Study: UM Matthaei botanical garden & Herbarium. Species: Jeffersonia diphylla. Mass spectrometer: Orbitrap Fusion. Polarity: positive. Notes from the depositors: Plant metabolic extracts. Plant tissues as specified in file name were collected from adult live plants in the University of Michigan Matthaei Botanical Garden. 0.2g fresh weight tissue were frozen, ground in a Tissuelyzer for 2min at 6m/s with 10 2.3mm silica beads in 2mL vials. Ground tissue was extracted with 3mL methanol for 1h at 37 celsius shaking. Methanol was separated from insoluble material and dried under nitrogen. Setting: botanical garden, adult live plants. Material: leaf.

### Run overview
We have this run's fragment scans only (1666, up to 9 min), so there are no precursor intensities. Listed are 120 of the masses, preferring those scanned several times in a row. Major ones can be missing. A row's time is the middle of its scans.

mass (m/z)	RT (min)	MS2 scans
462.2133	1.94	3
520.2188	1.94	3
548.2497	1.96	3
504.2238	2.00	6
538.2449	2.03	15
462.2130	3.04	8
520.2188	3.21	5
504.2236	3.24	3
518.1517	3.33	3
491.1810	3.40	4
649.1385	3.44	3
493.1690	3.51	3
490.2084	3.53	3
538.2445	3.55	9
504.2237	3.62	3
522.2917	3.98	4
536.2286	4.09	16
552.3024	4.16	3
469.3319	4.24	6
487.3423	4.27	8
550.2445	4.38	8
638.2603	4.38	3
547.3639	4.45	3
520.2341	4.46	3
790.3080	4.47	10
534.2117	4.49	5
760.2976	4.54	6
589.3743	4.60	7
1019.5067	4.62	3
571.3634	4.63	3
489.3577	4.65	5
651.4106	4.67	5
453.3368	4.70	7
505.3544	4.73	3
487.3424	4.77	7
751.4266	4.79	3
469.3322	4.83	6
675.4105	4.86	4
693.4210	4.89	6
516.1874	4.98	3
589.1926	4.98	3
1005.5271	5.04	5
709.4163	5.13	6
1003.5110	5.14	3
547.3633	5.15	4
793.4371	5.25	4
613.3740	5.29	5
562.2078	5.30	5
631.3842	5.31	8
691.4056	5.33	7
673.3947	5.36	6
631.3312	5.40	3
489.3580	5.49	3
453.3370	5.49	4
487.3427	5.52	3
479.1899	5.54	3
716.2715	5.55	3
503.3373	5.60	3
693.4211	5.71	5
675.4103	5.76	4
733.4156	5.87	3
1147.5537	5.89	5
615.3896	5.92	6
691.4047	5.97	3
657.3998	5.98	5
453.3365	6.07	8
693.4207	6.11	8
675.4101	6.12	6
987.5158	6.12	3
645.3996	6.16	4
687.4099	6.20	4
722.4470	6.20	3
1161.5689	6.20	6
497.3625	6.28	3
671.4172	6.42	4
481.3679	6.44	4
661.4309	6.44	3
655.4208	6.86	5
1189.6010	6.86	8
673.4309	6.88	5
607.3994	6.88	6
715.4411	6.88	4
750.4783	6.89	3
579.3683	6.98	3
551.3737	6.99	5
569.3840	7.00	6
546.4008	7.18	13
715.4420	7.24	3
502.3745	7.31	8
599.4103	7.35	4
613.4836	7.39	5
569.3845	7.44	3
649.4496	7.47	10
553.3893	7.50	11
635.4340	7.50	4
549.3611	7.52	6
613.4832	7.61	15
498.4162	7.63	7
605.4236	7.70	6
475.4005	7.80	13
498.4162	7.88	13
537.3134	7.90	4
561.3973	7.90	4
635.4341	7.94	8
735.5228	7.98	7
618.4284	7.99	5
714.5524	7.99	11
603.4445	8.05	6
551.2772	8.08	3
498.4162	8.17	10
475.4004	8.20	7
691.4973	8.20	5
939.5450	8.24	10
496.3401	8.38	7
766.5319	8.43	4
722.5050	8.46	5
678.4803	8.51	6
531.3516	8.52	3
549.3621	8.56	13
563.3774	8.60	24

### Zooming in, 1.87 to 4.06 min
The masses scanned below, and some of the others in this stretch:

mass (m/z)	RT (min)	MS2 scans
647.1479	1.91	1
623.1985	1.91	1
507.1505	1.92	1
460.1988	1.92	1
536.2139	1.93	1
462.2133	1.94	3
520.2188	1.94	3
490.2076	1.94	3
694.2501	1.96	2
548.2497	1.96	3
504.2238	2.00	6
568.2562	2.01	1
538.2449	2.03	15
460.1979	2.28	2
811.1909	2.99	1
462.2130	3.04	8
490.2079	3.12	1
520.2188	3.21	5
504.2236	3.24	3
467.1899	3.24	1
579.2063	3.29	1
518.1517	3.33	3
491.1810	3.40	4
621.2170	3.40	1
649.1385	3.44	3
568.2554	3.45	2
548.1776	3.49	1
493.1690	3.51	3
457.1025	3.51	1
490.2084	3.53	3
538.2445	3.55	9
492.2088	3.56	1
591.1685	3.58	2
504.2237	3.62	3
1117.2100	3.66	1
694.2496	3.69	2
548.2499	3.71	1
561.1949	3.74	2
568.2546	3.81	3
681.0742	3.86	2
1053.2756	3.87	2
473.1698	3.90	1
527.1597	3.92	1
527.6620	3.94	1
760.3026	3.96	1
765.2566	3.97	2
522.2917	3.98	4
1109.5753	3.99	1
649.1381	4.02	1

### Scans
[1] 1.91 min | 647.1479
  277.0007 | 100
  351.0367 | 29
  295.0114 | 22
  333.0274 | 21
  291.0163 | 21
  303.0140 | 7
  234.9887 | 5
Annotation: Candidate ion formulas, none certain: C27H32KN2O14+ 0.10. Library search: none.

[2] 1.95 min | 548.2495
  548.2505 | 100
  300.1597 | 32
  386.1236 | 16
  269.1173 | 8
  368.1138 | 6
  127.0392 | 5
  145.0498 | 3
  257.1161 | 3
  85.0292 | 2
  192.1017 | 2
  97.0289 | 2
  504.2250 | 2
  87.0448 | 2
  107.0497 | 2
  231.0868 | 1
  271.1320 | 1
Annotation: Best ion formula, uncertain: C28H38NO10+. Another ion of the same compound would help confirm this. (p = 0.65).
Peak formulas, by exact mass: m/z 85.0292 C4H5O2+; m/z 87.0448 C4H7O2+; m/z 97.0289 C5H5O2+; m/z 107.0497 C7H7O+; m/z 127.0392 C6H7O3+; m/z 145.0498 C6H9O4+; m/z 192.1017 C11H14NO2+; m/z 231.0868 C10H15O6+; m/z 269.1173 C17H17O3+; m/z 271.1320 C17H19O3+; m/z 300.1597 C18H22NO3+; m/z 386.1236 C20H20NO7+ loss of C8H18O3; m/z 504.2250 C26H34NO9+ loss of C2H4O; m/z 548.2505 C28H38NO10+ precursor

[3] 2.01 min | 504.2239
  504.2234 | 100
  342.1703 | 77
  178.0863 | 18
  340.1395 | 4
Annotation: C26H34NO9+; most likely C26H33NO9 as [M+H]+. No structure assigned. (p = 0.94).
Peak formulas, by exact mass: m/z 178.0863 C10H12NO2+; m/z 340.1395 C16H22NO7+ loss of C10H12O2; m/z 342.1703 C20H24NO4+ loss of C6H10O5; m/z 504.2234 C26H34NO9+ precursor

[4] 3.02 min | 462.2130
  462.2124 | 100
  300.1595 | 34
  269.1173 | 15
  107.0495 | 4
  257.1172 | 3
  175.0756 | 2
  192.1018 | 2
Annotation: C24H32NO8+; most likely C24H31NO8 as [M+H]+. No structure assigned. (p = 0.99).
Peak formulas, by exact mass: m/z 107.0495 C7H7O+; m/z 175.0756 C11H11O2+; m/z 192.1018 C11H14NO2+; m/z 257.1172 C16H17O3+; m/z 269.1173 C17H17O3+ loss of C7H15NO5; m/z 300.1595 C18H22NO3+ loss of C6H10O5; m/z 462.2124 C24H32NO8+ precursor

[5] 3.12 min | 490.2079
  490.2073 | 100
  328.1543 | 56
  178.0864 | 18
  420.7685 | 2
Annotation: Best ion formula, uncertain: C25H32NO9+. (p = 0.60).
Peak formulas, by exact mass: m/z 178.0864 C10H12NO2+; m/z 328.1543 C19H22NO4+ loss of C6H10O5; m/z 490.2073 C25H32NO9+ precursor

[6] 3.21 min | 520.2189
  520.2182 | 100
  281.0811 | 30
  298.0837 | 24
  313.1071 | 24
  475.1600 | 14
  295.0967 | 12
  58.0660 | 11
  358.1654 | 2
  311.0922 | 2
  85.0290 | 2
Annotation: Ion formula C26H34NO10+; adduct and structure open. (p = 0.96).
Peak formulas, by exact mass: m/z 58.0660 C3H8N+; m/z 85.0290 C4H5O2+; m/z 281.0811 C17H13O4+; m/z 295.0967 C18H15O4+; m/z 298.0837 C17H14O5+•; m/z 311.0922 C18H15O5+; m/z 313.1071 C18H17O5+; m/z 358.1654 C20H24NO5+ loss of C6H10O5; m/z 475.1600 C24H27O10+ loss of C2H7N; m/z 520.2182 C26H34NO10+ precursor

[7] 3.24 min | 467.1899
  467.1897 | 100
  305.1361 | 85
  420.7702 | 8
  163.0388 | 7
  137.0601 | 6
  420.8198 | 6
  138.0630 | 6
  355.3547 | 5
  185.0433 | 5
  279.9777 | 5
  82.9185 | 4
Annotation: C21H32NaO10+; most likely C21H32O10 as [M+Na]+. No structure assigned. A better scan would help confirm this. (p = 0.91).
Peak formulas, by exact mass: m/z 137.0601 C8H9O2+; m/z 163.0388 C9H7O3+; m/z 305.1361 C15H22NaO5+ loss of C6H10O5; m/z 467.1897 C21H32NaO10+ precursor

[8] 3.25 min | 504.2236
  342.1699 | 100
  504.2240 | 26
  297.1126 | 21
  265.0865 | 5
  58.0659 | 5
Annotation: Ion formula C26H34NO9+; adduct and structure open. (p = 0.98).
Peak formulas, by exact mass: m/z 58.0659 C3H8N+; m/z 265.0865 C17H13O3+; m/z 297.1126 C18H17O4+; m/z 342.1699 C20H24NO4+ loss of C6H10O5; m/z 504.2240 C26H34NO9+ precursor

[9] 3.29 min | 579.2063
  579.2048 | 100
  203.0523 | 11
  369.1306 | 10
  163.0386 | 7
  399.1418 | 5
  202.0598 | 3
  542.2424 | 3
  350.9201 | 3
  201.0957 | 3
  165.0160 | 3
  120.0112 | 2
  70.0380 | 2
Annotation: Best ion formula, uncertain: C26H36NaO13+. (p = 0.86).
Peak formulas, by exact mass: m/z 163.0386 C9H7O3+; m/z 165.0160 C6H6NaO4+; m/z 202.0598 C10H11NaO3+•; m/z 203.0523 C6H12NaO6+; m/z 369.1306 C19H22NaO6+; m/z 399.1418 C20H24NaO7+ loss of C6H12O6; m/z 579.2048 C26H36NaO13+ precursor

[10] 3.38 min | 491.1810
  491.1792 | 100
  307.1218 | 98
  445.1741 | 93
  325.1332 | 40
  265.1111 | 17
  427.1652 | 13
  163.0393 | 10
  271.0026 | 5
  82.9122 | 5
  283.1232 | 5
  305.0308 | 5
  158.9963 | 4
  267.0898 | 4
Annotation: Mass differences fit CH2O2 + H2O to 427.1652. Candidate ion formulas, none certain: C27H27N2O7+ 0.90. The first would be C27H26N2O7 as [M+H]+. Assuming C27H27N2O7+: fragment formulas: 445.1741 C26H25N2O5+, 427.1652 C26H23N2O4+, 325.1332 C22H17N2O+, 307.1218 C22H15N2+, 283.1232 C20H15N2+, 163.0393 C9H7O3+. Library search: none.

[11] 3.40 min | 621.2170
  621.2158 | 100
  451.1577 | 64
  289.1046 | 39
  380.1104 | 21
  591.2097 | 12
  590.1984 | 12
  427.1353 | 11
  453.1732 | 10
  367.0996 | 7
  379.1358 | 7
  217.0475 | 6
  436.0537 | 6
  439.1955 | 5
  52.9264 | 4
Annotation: Best ion formula, uncertain: C28H38NaO14+. A better scan would help confirm this. (p = 0.80).
Peak formulas, by exact mass: m/z 217.0475 C10H10NaO4+; m/z 289.1046 C14H18NaO5+; m/z 367.0996 C15H20NaO9+; m/z 379.1358 C17H24NaO8+; m/z 380.1104 C18H20O9+•; m/z 427.1353 C21H24NaO8+ loss of C7H14O6; m/z 451.1577 C20H28NaO10+ loss of C8H10O4; m/z 453.1732 C20H30NaO10+ loss of C8H8O4; m/z 590.1984 C27H35NaO13+•; m/z 621.2158 C28H38NaO14+ precursor

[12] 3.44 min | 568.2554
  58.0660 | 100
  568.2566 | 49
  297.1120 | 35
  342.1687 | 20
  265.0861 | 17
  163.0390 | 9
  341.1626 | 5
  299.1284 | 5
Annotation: By mass alone: 58.0660 C3H8N+. Candidate ion formulas, none certain: C31H38NO9+ 0.35; C28H42NO9S+ 0.12. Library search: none.

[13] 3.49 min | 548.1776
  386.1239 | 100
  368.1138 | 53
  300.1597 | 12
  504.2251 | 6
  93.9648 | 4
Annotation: Mass differences fit C6H10O5 to 386.1239, C6H12O6 to 368.1138. Candidate ion formulas, none certain: C26H30NO12+ 0.36. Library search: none.

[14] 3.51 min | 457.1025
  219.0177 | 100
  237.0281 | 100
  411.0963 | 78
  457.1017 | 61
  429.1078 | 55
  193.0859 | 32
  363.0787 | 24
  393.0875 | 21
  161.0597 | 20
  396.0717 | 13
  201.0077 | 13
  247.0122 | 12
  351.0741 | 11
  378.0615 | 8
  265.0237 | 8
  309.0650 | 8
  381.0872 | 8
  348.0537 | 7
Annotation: Reads as metal adduct ion. (p = 0.77)

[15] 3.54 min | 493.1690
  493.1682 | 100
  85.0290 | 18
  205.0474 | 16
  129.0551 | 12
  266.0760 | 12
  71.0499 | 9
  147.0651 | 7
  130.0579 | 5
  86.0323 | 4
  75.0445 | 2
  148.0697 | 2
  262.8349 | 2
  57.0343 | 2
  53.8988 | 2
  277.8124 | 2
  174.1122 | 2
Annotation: C22H30NaO11+; most likely C22H30O11 as [M+Na]+. No structure assigned. A better scan would help confirm this. (p = 0.91).
Chance of each structure for C22H30O11 [M+Na]+: COc1cc(C(O)C(CO)Oc2c(OC)cc(C(O)C(O)CO)cc2OC)cc(OC)c1O (in silico), p=16%; none of these, p=84%
Peak formulas, by exact mass: m/z 57.0343 C3H5O+; m/z 71.0499 C4H7O+; m/z 75.0445 C3H7O2+; m/z 85.0290 C4H5O2+; m/z 129.0551 C6H9O3+; m/z 147.0651 C6H11O4+; m/z 205.0474 C9H10NaO4+; m/z 266.0760 C11H15NaO6+•; m/z 493.1682 C22H30NaO11+ precursor

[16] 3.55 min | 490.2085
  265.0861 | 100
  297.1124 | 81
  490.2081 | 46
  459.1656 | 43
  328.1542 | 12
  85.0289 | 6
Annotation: C25H32NO9+; most likely C25H31NO9 as [M+H]+. No structure assigned. A better scan would help confirm this. (p = 0.71).
Peak formulas, by exact mass: m/z 85.0289 C4H5O2+; m/z 265.0861 C17H13O3+; m/z 297.1124 C18H17O4+ loss of C7H15NO5; m/z 328.1542 C19H22NO4+ loss of C6H10O5; m/z 459.1656 C24H27O9+ loss of CH5N; m/z 490.2081 C25H32NO9+ precursor

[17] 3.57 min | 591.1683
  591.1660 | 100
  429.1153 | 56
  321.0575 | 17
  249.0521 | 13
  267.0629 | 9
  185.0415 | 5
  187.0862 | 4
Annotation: [M+Na]+ of C26H32O14; a weak lead is O=C(OCc1ccccc1)c1c(OC2OC(CO)C(O)C(O)C2O)cccc1OC1OC(CO)C(O)C(O)C1O or something close to it. (p = 0.51).
Chance of each structure for C26H32O14 [M+Na]+: O=C(OCc1ccccc1)c1c(OC2OC(CO)C(O)C(O)C2O)cccc1OC1OC(CO)C(O)C(O)C1O, p=23%; O=C(OCc1ccccc1)c1cccc(OC2OC(CO)C(O)C(O)C2O)c1OC1OC(CO)C(O)C(O)C1O, p=11%; none of these, p=66%
Peak formulas, by exact mass: m/z 185.0415 C6H10NaO5+; m/z 249.0521 C14H10NaO3+; m/z 267.0629 C14H12NaO4+; m/z 321.0575 C13H14NaO8+; m/z 429.1153 C20H22NaO9+ loss of C6H10O5; m/z 591.1660 C26H32NaO14+ precursor

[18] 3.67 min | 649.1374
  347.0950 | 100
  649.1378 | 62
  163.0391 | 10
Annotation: C27H30NaO17+; most likely C27H30O17 as [M+Na]+. No structure assigned. A better scan would help confirm this. (p = 0.86).
Chance of each structure for C27H30O17 [M+Na]+: q-Gal-glu, O=c1c(OC2OC(CO)C(O)C(O)C2O)c(-c2ccc(O)c(O)c2)oc2cc(OC3OC(CO)C(O)C(O)C3O)cc(O)c12, p=8%; Quercetin 7,4'-diglucoside, O=c1c(O)c(-c2ccc(OC3OC(CO)C(O)C(O)C3O)c(O)c2)oc2cc(OC3OC(CO)C(O)C(O)C3O)cc(O)c12, p=3%; Linocinamarin, O=c1c(OC2OC(CO)C(O)C(O)C2O)c(-c2ccc(O)cc2)oc2c(OC3OC(CO)C(O)C(O)C3O)c(O)cc(O)c12, p=3%; Quercetin-3,4'-O-di-beta-glucoside, O=c1c(OC2OC(CO)C(O)C(O)C2O)c(-c2ccc(OC3OC(CO)C(O)C(O)C3O)c(O)c2)oc2cc(O)cc(O)c12, p=3%; none of these, p=83%
Peak formulas, by exact mass: m/z 163.0391 C9H7O3+; m/z 347.0950 C12H20NaO10+; m/z 649.1378 C27H30NaO17+ precursor

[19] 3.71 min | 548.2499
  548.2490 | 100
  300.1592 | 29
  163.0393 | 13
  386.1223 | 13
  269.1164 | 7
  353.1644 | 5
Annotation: Candidate ion formulas, none certain: C28H38NO10+ 0.59. Assuming C28H38NO10+: fragment formulas: 386.1223 C20H20NO7+, 300.1592 C18H22NO3+, 269.1164 C17H17O3+, 163.0393 C9H7O3+. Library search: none.

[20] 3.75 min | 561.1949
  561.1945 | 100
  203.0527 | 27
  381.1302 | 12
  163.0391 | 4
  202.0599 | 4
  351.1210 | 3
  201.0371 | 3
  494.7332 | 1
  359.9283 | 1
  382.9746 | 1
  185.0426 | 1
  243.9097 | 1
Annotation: [M+Na]+ of C26H34O12; a weak lead is Tanegoside (Not validated), COc1cc(C2OCC(C(OC3OC(CO)C(O)C(O)C3O)c3ccc(O)c(OC)c3)C2CO)ccc1O or something close to it. (p = 0.52).
Chance of each structure for C26H34O12 [M+Na]+: Tanegoside (Not validated), COc1cc(C2OCC(C(OC3OC(CO)C(O)C(O)C3O)c3ccc(O)c(OC)c3)C2CO)ccc1O, p=16%; none of these, p=84%
Peak formulas, by exact mass: m/z 163.0391 C9H7O3+; m/z 185.0426 C6H10NaO5+; m/z 201.0371 C6H10NaO6+; m/z 202.0599 C10H11NaO3+•; m/z 203.0527 C6H12NaO6+; m/z 351.1210 C19H20NaO5+; m/z 381.1302 C20H22NaO6+ loss of C6H12O6; m/z 561.1945 C26H34NaO12+ precursor

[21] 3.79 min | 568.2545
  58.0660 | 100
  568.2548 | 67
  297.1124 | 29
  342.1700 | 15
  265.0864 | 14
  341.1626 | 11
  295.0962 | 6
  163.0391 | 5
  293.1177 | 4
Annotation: Candidate ion formulas, none certain: C31H38NO9+ 0.65. Assuming C31H38NO9+: assigned ions: 342.1700 C20H24NO4+, 297.1124 C18H17O4+, 295.0962 C18H15O4+, 293.1177 C19H17O3+, 265.0864 C17H13O3+, 163.0391 C9H7O3+, 58.0660 C3H8N+. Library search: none.

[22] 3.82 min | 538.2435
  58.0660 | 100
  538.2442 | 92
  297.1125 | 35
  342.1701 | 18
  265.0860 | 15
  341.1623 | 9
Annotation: Candidate ion formulas, none certain: C30H36NO8+ 0.88. Assuming C30H36NO8+: fragments: 342.1701 C20H24NO4+, 297.1125 C18H17O4+, 265.0860 C17H13O3+, 58.0660 C3H8N+. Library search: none.

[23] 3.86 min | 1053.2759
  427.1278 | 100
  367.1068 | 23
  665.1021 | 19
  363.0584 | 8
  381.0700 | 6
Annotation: Best ion formula, uncertain: C46H53O28+. Another ion of the same compound would help confirm this. (p = 0.72).
Peak formulas, by exact mass: m/z 367.1068 C10H23O14+; m/z 427.1278 C12H27O16+

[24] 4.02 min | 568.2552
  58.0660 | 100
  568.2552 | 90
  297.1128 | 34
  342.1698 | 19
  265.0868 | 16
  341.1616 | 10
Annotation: By mass alone: 58.0660 C3H8N+. Candidate ion formulas, none certain: C31H38NO9+ 0.38; C26H43NNaO9S+ 0.14. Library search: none.

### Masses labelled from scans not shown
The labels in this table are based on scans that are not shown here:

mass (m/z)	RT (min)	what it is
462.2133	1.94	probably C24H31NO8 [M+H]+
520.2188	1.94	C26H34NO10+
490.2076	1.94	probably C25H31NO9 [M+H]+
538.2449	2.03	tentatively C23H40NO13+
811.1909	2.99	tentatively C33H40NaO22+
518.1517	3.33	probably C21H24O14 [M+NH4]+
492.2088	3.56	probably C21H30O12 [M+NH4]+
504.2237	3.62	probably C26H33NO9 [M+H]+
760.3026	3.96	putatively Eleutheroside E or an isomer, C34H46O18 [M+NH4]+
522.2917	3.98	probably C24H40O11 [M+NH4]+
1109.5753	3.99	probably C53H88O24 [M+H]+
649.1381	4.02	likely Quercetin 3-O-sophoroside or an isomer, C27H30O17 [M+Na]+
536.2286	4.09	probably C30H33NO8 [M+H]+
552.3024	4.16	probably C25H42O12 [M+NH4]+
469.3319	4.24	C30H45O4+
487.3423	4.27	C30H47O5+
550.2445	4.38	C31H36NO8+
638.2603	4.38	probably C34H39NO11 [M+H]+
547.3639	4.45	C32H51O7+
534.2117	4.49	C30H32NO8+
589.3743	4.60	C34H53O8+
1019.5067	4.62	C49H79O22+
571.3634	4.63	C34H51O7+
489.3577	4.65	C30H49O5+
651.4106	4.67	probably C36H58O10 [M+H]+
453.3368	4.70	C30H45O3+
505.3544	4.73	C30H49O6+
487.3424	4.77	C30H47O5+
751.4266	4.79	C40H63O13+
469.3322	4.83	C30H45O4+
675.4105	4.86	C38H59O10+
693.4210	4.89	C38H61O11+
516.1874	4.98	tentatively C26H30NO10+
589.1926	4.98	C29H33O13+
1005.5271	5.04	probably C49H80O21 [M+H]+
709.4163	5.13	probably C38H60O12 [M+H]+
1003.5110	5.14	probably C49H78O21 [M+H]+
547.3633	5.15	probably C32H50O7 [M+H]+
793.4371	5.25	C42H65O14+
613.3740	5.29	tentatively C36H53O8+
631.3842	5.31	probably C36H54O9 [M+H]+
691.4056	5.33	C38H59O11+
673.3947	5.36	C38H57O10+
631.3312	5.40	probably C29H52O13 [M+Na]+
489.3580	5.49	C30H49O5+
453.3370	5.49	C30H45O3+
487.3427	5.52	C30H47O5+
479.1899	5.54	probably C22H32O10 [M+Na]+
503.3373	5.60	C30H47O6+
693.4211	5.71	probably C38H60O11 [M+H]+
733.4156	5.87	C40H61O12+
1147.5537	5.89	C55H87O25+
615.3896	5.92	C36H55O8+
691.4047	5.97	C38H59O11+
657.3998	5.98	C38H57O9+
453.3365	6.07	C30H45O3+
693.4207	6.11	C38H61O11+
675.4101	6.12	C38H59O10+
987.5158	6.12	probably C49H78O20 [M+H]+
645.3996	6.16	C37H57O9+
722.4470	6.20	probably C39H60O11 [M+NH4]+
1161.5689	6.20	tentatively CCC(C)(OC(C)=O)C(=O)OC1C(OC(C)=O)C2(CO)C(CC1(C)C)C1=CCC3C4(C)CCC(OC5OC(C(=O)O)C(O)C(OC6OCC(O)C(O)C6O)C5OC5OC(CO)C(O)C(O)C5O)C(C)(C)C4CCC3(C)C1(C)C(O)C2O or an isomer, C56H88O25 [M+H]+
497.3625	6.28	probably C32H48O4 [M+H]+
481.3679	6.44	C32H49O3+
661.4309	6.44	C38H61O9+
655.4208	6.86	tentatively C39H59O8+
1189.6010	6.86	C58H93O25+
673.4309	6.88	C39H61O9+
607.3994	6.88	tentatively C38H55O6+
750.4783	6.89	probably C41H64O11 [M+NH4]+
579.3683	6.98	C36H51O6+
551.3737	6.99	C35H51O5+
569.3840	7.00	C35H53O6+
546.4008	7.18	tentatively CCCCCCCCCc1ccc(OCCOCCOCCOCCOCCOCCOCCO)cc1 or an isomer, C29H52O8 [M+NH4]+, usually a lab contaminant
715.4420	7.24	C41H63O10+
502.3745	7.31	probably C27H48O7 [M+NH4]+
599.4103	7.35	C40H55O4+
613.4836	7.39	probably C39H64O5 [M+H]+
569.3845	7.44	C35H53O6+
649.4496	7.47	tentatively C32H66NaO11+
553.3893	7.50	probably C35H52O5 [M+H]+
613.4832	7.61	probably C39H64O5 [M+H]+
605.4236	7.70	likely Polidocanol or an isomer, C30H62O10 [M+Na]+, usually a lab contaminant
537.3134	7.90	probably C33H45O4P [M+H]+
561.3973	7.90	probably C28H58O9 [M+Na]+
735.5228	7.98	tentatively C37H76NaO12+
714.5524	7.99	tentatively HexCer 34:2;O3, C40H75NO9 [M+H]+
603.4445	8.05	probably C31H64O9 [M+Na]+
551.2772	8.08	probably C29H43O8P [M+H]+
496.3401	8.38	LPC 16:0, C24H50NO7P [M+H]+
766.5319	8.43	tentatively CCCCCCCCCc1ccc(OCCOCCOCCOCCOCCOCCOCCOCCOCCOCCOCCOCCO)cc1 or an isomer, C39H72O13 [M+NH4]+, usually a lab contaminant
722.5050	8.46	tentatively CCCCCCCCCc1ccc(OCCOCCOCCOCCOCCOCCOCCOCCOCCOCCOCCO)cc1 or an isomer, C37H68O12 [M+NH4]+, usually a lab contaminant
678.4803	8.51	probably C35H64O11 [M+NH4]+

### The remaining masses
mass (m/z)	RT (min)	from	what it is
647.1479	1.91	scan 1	not assigned
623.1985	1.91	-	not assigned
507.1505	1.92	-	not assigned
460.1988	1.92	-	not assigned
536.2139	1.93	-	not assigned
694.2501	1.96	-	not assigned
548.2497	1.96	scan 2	tentatively C28H38NO10+
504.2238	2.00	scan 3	probably C26H33NO9 [M+H]+
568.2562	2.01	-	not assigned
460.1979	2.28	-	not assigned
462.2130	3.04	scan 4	probably C24H31NO8 [M+H]+
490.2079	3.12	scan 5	tentatively C25H32NO9+
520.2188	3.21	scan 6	C26H34NO10+
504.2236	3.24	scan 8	C26H34NO9+
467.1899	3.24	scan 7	probably C21H32O10 [M+Na]+
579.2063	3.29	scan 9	tentatively C26H36NaO13+
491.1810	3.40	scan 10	not assigned
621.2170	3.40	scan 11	tentatively C28H38NaO14+
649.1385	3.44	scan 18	probably C27H30O17 [M+Na]+
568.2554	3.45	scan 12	not assigned
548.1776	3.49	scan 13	not assigned
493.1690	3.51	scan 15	probably C22H30O11 [M+Na]+
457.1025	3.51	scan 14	probably a metal adduct ion
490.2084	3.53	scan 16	probably C25H31NO9 [M+H]+
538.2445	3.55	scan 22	not assigned
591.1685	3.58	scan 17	tentatively O=C(OCc1ccccc1)c1c(OC2OC(CO)C(O)C(O)C2O)cccc1OC1OC(CO)C(O)C(O)C1O or an isomer, C26H32O14 [M+Na]+
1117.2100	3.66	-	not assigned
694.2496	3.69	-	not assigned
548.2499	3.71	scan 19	not assigned
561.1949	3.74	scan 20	tentatively Tanegoside (Not validated) or an isomer, C26H34O12 [M+Na]+
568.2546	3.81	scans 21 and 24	not assigned
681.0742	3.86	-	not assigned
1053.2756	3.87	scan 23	tentatively C46H53O28+
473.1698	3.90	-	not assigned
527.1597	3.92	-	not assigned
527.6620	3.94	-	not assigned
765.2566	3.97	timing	probably [M+Na]+ of the molecule that gives 760.3026 (putatively Eleutheroside E or an isomer)
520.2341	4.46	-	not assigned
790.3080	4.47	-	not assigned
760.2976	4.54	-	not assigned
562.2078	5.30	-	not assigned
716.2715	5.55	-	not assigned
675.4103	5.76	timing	probably [M+H-H2O]+ of the molecule that gives 693.4211 (C38H60O11)
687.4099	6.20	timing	probably [M+H-H2O]+ of the molecule that gives 722.4470 (C39H60O11)
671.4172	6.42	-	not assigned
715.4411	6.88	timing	probably [M+H-H2O]+ of the molecule that gives 750.4783 (C41H64O11)
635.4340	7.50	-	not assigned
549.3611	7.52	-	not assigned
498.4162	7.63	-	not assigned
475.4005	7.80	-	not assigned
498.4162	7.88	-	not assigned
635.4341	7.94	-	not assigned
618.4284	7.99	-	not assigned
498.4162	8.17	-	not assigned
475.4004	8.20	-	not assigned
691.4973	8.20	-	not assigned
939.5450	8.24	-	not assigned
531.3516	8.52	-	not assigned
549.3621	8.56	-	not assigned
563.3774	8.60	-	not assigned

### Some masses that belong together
- At 3.96 min, 2 masses probably come from one molecule, putatively Eleutheroside E or an isomer (C34H46O18): 760.3026 [M+NH4]+ and 765.2566 [M+Na]+.
- At 5.71 min, 2 masses probably come from one molecule, C38H60O11: 693.4211 [M+H]+ and 675.4103 [M+H-H2O]+.
- At 6.20 min, 2 masses probably come from one molecule, C39H60O11: 722.4470 [M+NH4]+ and 687.4099 [M+H-H2O]+.
- At 6.89 min, 2 masses probably come from one molecule, C41H64O11: 750.4783 [M+NH4]+ and 715.4411 [M+H-H2O]+.